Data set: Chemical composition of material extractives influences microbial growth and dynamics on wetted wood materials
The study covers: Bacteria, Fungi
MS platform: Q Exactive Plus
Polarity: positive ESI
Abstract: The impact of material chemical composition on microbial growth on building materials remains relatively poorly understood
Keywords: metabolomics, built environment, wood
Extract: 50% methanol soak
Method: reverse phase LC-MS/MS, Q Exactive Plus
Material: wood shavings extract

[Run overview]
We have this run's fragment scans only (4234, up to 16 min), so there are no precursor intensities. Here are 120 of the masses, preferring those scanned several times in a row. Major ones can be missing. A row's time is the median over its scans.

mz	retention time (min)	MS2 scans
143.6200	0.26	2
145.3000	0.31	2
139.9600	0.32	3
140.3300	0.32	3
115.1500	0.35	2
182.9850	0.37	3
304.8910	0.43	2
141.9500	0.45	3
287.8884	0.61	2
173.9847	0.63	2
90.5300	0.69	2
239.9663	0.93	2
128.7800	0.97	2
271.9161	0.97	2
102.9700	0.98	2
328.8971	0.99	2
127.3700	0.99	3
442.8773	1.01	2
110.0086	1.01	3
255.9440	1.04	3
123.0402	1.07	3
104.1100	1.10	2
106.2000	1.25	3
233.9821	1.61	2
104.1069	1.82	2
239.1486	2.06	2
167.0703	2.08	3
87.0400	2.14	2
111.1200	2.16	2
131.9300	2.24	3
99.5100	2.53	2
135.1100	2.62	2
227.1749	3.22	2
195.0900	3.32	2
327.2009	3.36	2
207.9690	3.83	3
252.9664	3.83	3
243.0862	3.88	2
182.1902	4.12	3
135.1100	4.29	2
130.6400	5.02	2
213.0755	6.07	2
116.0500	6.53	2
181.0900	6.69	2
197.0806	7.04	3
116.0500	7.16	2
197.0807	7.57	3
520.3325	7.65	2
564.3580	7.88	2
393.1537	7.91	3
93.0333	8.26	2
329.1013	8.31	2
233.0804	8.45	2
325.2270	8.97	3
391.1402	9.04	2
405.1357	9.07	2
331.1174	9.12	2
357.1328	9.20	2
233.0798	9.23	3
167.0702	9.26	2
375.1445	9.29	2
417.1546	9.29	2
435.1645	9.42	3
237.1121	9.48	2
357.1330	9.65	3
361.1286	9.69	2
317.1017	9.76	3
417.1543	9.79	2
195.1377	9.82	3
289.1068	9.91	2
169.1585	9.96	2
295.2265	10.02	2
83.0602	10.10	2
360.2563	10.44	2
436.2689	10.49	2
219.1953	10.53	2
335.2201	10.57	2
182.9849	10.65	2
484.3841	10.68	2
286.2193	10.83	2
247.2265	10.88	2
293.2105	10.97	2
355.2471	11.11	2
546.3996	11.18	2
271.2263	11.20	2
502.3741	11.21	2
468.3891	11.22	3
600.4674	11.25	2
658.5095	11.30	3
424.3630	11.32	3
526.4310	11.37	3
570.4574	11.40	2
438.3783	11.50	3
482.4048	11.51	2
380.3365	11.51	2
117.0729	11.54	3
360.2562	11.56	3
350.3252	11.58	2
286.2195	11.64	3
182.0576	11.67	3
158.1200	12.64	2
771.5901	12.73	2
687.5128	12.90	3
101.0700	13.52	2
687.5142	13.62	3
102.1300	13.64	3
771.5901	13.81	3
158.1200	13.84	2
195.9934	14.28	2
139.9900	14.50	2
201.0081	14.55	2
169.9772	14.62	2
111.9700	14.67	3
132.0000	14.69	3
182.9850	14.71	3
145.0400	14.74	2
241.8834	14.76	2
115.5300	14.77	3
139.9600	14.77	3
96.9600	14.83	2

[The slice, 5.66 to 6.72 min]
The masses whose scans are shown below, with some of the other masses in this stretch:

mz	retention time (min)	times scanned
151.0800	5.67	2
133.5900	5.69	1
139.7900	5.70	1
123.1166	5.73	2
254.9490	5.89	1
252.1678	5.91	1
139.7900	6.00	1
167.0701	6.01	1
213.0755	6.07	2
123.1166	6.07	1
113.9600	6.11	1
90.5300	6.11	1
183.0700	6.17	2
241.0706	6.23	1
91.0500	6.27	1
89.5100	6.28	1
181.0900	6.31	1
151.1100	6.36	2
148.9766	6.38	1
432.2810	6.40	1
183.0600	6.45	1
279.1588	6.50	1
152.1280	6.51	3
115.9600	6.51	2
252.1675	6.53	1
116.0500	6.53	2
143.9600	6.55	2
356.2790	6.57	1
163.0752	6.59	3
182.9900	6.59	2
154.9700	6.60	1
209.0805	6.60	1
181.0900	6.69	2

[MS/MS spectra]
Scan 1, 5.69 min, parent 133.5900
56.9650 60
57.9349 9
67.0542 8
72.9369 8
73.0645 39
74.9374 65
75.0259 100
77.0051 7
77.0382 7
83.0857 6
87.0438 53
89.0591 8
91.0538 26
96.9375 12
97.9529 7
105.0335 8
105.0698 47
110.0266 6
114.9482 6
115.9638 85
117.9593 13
No confident match or formula.

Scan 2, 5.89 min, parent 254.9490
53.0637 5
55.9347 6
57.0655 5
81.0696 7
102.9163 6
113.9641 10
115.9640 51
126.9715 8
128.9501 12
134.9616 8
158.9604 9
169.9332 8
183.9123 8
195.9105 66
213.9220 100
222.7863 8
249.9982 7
Reads as inorganic or metal-containing ion. Confidence 0.80.

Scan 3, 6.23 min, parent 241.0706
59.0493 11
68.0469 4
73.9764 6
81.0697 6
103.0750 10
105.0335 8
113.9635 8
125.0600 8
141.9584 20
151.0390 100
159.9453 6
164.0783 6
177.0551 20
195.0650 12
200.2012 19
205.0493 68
Likely formula C11H12O6 ([M+H]+, ion C11H13O6+). Confidence 0.94.
Peak assignments:
- 205.0493 C11H9O4+
- 195.0650 C10H11O4+
- 177.0551 C10H9O3+
- 151.0390 C8H7O3+
- 125.0600 C7H9O2+
- 105.0335 C7H5O+
- 81.0697 C6H9+
- 59.0493 C3H7O+

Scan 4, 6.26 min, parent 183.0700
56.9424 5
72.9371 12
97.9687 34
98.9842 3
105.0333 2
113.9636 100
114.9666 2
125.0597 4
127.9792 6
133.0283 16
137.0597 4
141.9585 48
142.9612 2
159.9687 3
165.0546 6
Probably not a sample metabolite as such: iron adduct ion, FeC8H17N+. Confidence 0.60.

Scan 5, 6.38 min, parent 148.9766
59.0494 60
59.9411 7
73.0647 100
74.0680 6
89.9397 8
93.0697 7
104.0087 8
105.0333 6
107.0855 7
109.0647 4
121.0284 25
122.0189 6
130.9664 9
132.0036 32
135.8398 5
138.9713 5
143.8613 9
No annotation.

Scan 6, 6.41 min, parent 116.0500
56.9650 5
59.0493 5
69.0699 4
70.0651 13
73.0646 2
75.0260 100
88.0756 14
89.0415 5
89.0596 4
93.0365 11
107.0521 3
Unassigned.

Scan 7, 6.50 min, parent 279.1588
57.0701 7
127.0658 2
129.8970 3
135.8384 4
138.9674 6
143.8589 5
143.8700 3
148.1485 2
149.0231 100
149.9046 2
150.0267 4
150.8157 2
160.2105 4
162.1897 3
Likely formula C16H22O4 ([M+H]+, ion C16H23O4+). Confidence 0.93. Class: Benzene and substituted derivatives.
Candidates for C16H22O4 [M+H]+, with the chance of each:
- Dibutyl phthalate, CCCCOC(=O)c1ccccc1C(=O)OCCCC, p=43%
- Diisobutyl phthalate, CC(C)COC(=O)c1ccccc1C(=O)OCC(C)C, p=9%
- Octyl hydrogen phthalate, CCCCCCCCOC(=O)c1ccccc1C(=O)O, p=3%
- none of these, p=45%
Peak assignments:
- 149.0231 C8H5O3+
- 57.0701 C4H9+

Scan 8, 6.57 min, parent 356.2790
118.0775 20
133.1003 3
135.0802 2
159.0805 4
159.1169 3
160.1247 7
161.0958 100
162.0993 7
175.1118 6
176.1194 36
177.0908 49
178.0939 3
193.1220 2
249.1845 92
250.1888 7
Tentatively 1,4-bis(2-tert-butylperoxypropan-2-yl)benzene, CC(C)(C)OOC(C)(C)c1ccc(C(C)(C)OOC(C)(C)C)cc1 (C20H34O4, [M+NH4]+). Confidence 0.57.
Candidates for C20H34O4 [M+NH4]+, with the chance of each:
- 1,4-bis(2-tert-butylperoxypropan-2-yl)benzene, CC(C)(C)OOC(C)(C)c1ccc(C(C)(C)OOC(C)(C)C)cc1, p=57%
- none of these, p=43%
Peak assignments:
- 177.0908 C11H13O2+
- 175.1118 C12H15O+
- 161.0958 C11H13O+

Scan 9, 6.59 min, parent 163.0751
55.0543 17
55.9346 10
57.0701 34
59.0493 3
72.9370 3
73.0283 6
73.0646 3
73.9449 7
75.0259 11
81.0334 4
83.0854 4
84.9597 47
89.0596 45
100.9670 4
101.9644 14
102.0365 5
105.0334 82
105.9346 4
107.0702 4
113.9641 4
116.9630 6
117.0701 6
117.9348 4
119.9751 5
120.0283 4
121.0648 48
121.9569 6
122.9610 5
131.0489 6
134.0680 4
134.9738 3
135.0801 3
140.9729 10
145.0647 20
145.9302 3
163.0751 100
Ion formula C10H11O2+; adduct and structure open. May be an in-source fragment.

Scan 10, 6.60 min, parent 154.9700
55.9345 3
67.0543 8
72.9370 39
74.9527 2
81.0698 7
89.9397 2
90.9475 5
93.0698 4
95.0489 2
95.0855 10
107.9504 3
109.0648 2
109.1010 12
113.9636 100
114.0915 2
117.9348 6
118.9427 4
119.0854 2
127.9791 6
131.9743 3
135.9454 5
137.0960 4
Reads as inorganic or metal-containing ion. Confidence 0.80.

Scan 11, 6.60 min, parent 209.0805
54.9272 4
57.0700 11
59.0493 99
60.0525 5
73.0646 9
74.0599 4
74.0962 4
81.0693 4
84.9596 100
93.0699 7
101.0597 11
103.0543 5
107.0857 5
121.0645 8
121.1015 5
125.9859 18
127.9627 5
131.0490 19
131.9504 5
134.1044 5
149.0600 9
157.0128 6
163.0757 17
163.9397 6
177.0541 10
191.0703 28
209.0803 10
Ion formula C11H13O4+; adduct and structure open. Confidence 1.00.
Candidates for C11H12O4 [M+H]+, with the chance of each:
- Sinapaldehyde, COc1cc(C=CC=O)cc(OC)c1O, p=19%
- Methyl ferulate, COC(=O)C=Cc1ccc(O)c(OC)c1, p=6%
- none of these, p=75%
Peak assignments:
- 209.0803 precursor
- 191.0703 C11H11O3+
- 177.0541 C10H9O3+
- 163.0757 C10H11O2+
- 149.0600 C9H9O2+
- 131.0490 C9H7O+
- 121.1015 C9H13+
- 121.0645 C8H9O+
- 107.0857 C8H11+
- 103.0543 C8H7+
- 101.0597 C5H9O2+
- 93.0699 C7H9+
- 81.0693 C6H9+
- 73.0646 C4H9O+
- 59.0493 C3H7O+
- 57.0700 C4H9+

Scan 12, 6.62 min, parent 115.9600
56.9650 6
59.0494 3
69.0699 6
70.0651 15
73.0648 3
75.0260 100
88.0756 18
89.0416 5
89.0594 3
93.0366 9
No confident match or formula.

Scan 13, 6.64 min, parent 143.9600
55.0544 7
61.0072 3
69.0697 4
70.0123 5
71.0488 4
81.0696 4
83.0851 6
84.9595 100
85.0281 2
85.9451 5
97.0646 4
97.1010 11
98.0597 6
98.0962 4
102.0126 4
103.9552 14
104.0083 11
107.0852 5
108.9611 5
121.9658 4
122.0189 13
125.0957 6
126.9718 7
Unassigned.

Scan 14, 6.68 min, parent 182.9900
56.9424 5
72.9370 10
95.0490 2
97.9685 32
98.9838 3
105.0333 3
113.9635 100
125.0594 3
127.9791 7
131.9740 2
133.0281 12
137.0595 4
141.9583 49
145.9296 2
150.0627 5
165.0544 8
Reads as inorganic or metal-containing ion. Confidence 0.80.

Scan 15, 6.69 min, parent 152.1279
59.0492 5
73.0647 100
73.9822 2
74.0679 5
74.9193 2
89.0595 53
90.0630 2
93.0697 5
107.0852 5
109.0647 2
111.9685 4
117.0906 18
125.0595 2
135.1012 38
Tentatively 2-(2-Ethoxyethoxy)ethanol, CCOCCOCCO (C6H14O3, [M+NH4]+). Confidence 0.50.
Candidates for C6H14O3 [M+NH4]+, with the chance of each:
- 2-(2-Ethoxyethoxy)ethanol, CCOCCOCCO, p=50%
- none of these, p=50%
Peak assignments:
- 135.1012 C6H15O3+
- 117.0906 C6H13O2+
- 89.0595 C4H9O2+
- 73.0647 C4H9O+
- 59.0492 C3H7O+

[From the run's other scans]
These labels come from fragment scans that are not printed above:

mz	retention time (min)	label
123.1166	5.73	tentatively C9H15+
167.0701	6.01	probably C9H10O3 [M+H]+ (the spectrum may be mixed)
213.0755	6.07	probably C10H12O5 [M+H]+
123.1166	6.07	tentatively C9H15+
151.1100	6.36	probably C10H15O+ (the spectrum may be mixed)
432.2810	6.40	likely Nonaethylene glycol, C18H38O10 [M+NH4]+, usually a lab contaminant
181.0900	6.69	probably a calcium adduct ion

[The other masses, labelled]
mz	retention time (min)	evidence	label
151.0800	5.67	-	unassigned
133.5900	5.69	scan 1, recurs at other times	unassigned (perhaps background, or a peak's tail)
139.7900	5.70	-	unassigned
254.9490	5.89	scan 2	probably an inorganic or metal-containing ion
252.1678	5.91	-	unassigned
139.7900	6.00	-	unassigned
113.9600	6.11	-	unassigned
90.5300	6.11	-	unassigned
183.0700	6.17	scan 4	probably an iron adduct ion
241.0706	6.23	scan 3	probably C11H12O6 [M+H]+
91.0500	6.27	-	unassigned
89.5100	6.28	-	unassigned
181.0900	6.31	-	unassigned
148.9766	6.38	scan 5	unassigned
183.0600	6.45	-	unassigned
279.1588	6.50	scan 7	probably C16H22O4 [M+H]+
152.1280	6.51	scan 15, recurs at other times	tentatively 2-(2-Ethoxyethoxy)ethanol, C6H14O3 [M+NH4]+, usually a lab contaminant (perhaps background, or a peak's tail)
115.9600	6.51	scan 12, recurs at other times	unassigned (perhaps background, or a peak's tail)
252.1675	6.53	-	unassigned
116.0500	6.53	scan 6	unassigned
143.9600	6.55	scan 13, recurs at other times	unassigned (perhaps background, or a peak's tail)
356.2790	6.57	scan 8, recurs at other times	tentatively 1,4-bis(2-tert-butylperoxypropan-2-yl)benzene, C20H34O4 [M+NH4]+, usually a lab contaminant (perhaps background, or a peak's tail)
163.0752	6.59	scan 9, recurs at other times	probably C10H11O2+ (perhaps background, or a peak's tail)
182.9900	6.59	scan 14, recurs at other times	probably an inorganic or metal-containing ion (perhaps background, or a peak's tail)
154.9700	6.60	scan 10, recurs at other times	probably an inorganic or metal-containing ion (perhaps background, or a peak's tail)
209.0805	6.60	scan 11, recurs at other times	C11H13O4+ (perhaps background, or a peak's tail)